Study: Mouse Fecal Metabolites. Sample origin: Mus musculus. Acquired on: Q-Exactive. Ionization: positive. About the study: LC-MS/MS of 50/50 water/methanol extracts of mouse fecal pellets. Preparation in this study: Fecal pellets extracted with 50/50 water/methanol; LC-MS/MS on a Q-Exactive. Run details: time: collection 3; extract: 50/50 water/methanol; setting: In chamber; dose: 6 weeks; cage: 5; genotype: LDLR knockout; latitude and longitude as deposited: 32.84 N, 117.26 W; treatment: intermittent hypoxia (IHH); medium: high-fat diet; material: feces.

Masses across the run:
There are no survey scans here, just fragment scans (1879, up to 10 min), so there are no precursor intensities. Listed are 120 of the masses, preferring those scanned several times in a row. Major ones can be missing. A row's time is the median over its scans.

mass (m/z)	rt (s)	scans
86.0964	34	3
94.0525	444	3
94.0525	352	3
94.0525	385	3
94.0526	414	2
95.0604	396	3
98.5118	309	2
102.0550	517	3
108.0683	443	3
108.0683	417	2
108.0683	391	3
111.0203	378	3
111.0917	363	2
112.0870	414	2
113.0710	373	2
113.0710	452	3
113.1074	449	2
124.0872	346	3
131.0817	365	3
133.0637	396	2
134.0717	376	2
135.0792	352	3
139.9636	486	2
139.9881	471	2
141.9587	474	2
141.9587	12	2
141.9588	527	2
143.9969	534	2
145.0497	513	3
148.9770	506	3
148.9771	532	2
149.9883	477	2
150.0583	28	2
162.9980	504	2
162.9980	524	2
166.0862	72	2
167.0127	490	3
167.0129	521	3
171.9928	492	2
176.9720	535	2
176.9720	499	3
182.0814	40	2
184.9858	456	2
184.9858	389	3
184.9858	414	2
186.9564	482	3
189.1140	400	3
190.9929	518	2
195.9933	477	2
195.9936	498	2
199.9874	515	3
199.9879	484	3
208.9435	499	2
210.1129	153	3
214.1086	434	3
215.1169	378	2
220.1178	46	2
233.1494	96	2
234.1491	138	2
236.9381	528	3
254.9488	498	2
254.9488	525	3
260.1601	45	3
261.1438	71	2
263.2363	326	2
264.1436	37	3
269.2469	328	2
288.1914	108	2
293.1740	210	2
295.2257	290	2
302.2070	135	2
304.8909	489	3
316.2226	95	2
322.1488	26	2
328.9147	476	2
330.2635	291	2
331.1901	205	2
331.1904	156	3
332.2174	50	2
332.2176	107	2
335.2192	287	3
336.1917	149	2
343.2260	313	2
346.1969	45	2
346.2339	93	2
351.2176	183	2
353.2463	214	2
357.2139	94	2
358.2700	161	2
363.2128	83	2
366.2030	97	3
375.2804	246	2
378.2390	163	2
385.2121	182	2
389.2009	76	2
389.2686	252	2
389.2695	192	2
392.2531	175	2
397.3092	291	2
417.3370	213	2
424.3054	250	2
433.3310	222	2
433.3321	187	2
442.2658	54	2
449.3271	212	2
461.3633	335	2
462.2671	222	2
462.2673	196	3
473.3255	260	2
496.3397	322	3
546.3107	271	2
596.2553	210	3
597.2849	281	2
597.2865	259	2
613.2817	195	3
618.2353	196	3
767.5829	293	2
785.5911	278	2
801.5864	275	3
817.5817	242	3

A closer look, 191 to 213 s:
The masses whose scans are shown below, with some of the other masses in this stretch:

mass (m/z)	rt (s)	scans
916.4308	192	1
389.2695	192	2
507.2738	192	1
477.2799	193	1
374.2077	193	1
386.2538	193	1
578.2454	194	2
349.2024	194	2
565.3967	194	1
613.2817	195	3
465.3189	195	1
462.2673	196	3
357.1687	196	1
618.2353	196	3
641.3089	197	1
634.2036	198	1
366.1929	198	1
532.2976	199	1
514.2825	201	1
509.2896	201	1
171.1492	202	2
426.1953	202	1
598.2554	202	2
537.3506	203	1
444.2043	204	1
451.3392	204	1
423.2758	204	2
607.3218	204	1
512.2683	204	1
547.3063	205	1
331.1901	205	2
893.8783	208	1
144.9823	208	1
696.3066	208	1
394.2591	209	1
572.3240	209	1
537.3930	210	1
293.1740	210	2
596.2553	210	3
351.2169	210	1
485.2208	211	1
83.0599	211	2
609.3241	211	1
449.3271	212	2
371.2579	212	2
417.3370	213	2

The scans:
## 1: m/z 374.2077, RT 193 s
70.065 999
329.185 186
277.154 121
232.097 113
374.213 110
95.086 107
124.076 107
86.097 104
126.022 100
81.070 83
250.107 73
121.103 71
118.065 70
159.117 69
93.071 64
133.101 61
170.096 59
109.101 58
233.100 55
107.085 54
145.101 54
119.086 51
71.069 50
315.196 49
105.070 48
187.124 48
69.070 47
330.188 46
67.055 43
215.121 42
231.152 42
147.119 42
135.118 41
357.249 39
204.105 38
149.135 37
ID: Fragment formulas: 329.185 C19H25N2O3+, 277.154 C15H21N2O3+, 70.065 C4H8N+. Likely formula C20H27N3O4 ([M+H]+, ion C20H28N3O4+). Estimated probability 0.73.

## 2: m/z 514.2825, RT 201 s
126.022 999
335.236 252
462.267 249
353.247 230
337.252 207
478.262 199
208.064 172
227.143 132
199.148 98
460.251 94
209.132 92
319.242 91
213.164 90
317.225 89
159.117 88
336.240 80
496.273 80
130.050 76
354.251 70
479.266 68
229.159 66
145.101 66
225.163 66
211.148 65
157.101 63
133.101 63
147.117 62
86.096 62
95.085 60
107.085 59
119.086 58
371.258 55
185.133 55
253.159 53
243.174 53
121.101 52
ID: Tentatively 7-oxo-taurodeoxycholate, CC(CCC(=O)NCCS(=O)(=O)O)C1CCC2C3C(=O)CC4CC(O)CCC4(C)C3CC(O)C12C (C26H43NO7S, [M+H]+). Estimated probability 0.65.
Chance of each structure for C26H43NO7S [M+H]+: 7-oxo-taurodeoxycholate, CC(CCC(=O)NCCS(=O)(=O)O)C1CCC2C3C(=O)CC4CC(O)CCC4(C)C3CC(O)C12C, p=0.65 | none of these, p=0.35

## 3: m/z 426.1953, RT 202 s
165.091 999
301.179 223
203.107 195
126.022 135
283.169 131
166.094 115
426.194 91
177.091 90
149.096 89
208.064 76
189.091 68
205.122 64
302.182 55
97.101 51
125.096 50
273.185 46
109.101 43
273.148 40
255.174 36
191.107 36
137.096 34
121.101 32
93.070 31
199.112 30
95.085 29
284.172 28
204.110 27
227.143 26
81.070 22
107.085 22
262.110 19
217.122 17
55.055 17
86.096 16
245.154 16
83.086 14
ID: Likely formula C21H31NO6S ([M+H]+, ion C21H32NO6S+). Estimated probability 0.83.

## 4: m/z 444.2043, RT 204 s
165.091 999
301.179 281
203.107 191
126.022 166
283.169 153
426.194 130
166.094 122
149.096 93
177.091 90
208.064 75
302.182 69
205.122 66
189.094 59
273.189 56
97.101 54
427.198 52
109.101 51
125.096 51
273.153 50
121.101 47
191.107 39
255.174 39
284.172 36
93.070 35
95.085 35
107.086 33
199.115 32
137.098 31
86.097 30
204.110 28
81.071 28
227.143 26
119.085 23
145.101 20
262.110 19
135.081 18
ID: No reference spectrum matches. No formula scored well. Mass differences fit H2O to 426.194. Fragments with one fitting formula: 109.101 C8H13+, 97.101 C7H13+.

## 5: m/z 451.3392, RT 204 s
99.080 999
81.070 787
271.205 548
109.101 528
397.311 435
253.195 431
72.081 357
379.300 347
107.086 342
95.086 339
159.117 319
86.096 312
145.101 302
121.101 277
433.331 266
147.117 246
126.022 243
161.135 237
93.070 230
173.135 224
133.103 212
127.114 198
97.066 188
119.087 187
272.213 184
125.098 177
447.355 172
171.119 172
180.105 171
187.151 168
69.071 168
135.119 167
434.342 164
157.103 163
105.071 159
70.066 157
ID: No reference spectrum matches. No formula scored well. Mass differences fit H2O to 433.331. Fragments with one fitting formula: 109.101 C8H13+, 107.086 C8H11+, 95.086 C7H11+, 81.070 C6H9+, 72.081 C4H10N+.

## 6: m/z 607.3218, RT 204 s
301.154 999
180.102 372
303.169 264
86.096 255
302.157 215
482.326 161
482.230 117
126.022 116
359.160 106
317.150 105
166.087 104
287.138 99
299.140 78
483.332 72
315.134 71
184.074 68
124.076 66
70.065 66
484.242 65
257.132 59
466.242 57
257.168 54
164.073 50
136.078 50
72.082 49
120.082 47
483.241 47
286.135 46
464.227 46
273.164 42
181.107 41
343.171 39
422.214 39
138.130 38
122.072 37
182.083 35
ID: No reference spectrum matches. No formula scored well. Fragments with one fitting formula: 86.096 C5H12N+, 70.065 C4H8N+.

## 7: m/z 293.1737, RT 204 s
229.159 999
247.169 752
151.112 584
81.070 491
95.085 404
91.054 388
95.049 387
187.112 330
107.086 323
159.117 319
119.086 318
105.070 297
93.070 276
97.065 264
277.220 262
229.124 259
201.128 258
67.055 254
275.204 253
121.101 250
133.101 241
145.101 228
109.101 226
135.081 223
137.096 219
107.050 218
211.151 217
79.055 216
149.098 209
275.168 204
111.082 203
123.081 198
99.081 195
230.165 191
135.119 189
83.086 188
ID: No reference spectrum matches. No formula scored well. Mass differences fit CH2O2 to 247.169, CH2O2 + H2O to 229.159. Fragments with one fitting formula: 159.117 C12H15+, 107.086 C8H11+, 95.085 C7H11+, 91.054 C7H7+, 81.070 C6H9+. Possible markers: 91.054 (benzyl or tropylium).

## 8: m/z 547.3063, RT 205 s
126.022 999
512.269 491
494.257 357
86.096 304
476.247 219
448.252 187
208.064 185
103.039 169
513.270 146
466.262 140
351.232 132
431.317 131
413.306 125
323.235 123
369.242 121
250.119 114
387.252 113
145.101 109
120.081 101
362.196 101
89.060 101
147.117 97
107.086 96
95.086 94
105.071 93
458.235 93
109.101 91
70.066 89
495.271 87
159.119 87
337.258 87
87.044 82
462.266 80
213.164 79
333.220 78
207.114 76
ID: Ion formula probably C26H47N2O8S+. This ion alone may not settle the call. Estimated probability 0.61.

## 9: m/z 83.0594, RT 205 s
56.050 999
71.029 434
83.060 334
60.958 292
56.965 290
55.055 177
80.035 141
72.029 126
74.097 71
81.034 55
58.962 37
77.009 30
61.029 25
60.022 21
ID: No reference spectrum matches. No formula scored well. Fragments with one fitting formula: 56.050 C3H6N+, 55.055 C4H7+.

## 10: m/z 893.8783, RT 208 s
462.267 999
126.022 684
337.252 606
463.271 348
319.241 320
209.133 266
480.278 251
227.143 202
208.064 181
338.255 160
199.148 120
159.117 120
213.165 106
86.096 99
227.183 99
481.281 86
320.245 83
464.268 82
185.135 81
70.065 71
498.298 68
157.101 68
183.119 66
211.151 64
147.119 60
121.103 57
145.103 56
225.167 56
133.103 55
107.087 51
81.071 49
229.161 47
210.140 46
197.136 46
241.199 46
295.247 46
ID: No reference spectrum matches. No formula scored well. Fragments with one fitting formula: 159.117 C12H15+, 157.101 C12H13+, 107.087 C8H11+, 86.096 C5H12N+, 70.065 C4H8N+.

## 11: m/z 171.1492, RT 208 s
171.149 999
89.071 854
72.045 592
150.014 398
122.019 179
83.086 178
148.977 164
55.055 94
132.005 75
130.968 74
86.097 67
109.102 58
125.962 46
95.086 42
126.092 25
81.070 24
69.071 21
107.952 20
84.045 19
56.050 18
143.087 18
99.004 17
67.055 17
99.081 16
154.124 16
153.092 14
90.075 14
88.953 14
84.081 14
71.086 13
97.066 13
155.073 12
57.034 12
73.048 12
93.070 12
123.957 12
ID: Tentatively 3-Cyclohexyl-1,1-dimethylurea, CN(C)C(=O)NC1CCCCC1 (C9H18N2O, [M+H]+). Estimated probability 0.62.
Chance of each structure for C9H18N2O [M+H]+: 3-Cyclohexyl-1,1-dimethylurea, CN(C)C(=O)NC1CCCCC1, p=0.62 | none of these, p=0.38

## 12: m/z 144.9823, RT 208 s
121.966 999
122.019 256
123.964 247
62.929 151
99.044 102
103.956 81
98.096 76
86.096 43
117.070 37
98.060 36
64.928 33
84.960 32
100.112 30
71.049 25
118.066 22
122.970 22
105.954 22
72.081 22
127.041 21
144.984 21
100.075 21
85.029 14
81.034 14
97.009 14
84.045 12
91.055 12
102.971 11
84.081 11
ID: Likely inorganic or metal-containing ion. Estimated probability 0.80.

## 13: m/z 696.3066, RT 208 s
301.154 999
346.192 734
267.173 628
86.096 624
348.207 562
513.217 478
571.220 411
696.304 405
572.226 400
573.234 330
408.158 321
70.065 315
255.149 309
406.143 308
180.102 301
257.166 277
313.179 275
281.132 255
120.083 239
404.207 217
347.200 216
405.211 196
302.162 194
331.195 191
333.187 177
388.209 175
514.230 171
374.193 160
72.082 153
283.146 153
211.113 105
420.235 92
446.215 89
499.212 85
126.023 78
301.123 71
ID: Fragments: 572.226 C33H34NO8+, 571.220 C28H35N4O7S+, 86.096 C5H12N+, 70.065 C4H8N+. Likely formula C35H45N5O8S ([M+H]+, ion C35H46N5O8S+). Estimated probability 0.76.

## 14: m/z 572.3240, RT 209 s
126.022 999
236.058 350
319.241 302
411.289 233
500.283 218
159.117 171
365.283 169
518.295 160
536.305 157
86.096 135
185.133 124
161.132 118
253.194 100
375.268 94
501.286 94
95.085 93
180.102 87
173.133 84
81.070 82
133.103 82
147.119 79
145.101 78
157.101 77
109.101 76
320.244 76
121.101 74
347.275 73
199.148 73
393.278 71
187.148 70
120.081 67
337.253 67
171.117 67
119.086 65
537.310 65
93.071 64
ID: Likely formula C29H49NO8S ([M+H]+, ion C29H50NO8S+). Estimated probability 0.75.

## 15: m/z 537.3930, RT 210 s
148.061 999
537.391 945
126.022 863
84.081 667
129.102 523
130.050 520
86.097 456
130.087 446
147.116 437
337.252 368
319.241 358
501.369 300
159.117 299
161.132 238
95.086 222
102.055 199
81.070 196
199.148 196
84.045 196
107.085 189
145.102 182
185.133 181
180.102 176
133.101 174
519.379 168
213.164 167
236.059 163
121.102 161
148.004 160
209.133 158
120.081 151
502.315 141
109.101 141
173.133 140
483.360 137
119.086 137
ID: Ion formula probably C30H53N2O6+. Estimated probability 0.55.
Chance of each structure for C30H52N2O6 [M+H]+: Lys-CA, CC(CCC(=O)NC(CCCCN)C(=O)O)C1CCC2C3C(O)CC4CC(O)CCC4(C)C3CC(O)C12C, p=0.07 | Lys-bMCA, CC(CCC(=O)NC(CCCCN)C(=O)O)C1CCC2C3C(O)C(O)C4CC(O)CCC4(C)C3CCC12C (in silico), p=0.07 | none of these, p=0.86

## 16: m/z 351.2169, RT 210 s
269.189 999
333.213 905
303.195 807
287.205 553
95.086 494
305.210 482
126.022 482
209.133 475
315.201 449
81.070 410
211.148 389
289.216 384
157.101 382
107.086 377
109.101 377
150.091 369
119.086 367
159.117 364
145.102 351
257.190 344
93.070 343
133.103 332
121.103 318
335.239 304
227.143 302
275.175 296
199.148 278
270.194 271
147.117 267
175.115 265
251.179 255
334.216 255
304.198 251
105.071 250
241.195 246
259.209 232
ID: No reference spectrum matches. No formula scored well. Fragments with one fitting formula: 157.101 C12H13+, 109.101 C8H13+, 107.086 C8H11+, 95.086 C7H11+, 81.070 C6H9+.

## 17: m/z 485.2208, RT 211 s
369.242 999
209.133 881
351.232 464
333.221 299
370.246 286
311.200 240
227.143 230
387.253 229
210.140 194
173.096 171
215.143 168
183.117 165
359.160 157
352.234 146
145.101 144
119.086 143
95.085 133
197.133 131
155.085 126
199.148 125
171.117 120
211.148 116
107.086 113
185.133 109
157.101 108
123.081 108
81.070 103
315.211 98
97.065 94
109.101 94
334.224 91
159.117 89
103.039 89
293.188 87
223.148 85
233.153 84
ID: Likely formula C24H36O8S ([M+H]+, ion C24H37O8S+). Estimated probability 0.87.

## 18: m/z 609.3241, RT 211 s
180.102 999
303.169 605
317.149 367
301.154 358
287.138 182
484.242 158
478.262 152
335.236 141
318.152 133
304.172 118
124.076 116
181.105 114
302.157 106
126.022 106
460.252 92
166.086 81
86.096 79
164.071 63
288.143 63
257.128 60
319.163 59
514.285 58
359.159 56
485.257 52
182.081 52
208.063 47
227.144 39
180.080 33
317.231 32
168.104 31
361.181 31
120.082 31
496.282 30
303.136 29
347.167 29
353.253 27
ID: Likely formula C33H44N4O7 ([M+H]+, ion C33H45N4O7+). This scan alone may not settle the call. Estimated probability 0.71.

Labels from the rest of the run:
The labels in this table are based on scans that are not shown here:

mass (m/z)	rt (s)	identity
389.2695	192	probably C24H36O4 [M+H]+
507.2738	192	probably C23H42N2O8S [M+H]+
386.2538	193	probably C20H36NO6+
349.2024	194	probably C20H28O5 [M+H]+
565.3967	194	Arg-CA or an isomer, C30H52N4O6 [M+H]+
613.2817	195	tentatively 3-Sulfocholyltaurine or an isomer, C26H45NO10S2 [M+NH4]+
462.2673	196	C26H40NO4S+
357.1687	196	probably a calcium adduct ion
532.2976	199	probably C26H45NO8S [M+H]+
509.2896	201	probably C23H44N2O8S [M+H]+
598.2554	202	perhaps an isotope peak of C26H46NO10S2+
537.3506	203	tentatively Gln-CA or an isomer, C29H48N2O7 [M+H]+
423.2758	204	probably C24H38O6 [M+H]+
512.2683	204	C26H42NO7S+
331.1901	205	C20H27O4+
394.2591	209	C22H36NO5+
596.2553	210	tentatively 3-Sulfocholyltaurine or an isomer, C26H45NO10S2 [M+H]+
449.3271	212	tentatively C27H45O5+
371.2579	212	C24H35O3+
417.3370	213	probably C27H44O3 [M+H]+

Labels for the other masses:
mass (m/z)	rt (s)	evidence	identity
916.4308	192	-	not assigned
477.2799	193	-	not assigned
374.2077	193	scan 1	probably C20H27N3O4 [M+H]+
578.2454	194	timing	probably [M+H-H2O]+ of the molecule that gives 613.2817 (tentatively 3-Sulfocholyltaurine or an isomer)
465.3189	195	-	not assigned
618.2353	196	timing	probably [M+Na]+ of the molecule that gives 613.2817 (tentatively 3-Sulfocholyltaurine or an isomer)
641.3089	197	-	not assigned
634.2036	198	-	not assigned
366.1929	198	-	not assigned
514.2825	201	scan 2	tentatively 7-oxo-taurodeoxycholate, C26H43NO7S [M+H]+
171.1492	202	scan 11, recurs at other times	tentatively 3-Cyclohexyl-1,1-dimethylurea, C9H18N2O [M+H]+ (perhaps background, or a peak's tail)
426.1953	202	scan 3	probably C21H31NO6S [M+H]+
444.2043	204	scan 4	not assigned
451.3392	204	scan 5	not assigned
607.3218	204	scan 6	not assigned
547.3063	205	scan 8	tentatively C26H47N2O8S+
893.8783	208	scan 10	not assigned
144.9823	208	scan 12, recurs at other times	probably an inorganic or metal-containing ion (perhaps background, or a peak's tail)
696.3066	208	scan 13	probably C35H45N5O8S [M+H]+
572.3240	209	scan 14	probably C29H49NO8S [M+H]+
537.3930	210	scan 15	tentatively C30H53N2O6+
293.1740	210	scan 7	not assigned
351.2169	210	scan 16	not assigned
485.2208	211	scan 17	probably C24H36O8S [M+H]+
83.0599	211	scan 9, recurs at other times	not assigned (perhaps background, or a peak's tail)
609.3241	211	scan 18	probably C33H44N4O7 [M+H]+

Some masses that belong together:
- At 195 s, 3 masses probably come from one molecule, tentatively 3-Sulfocholyltaurine or an isomer (C26H45NO10S2): 613.2817 [M+NH4]+, 618.2353 [M+Na]+ and 578.2454 [M+H-H2O]+.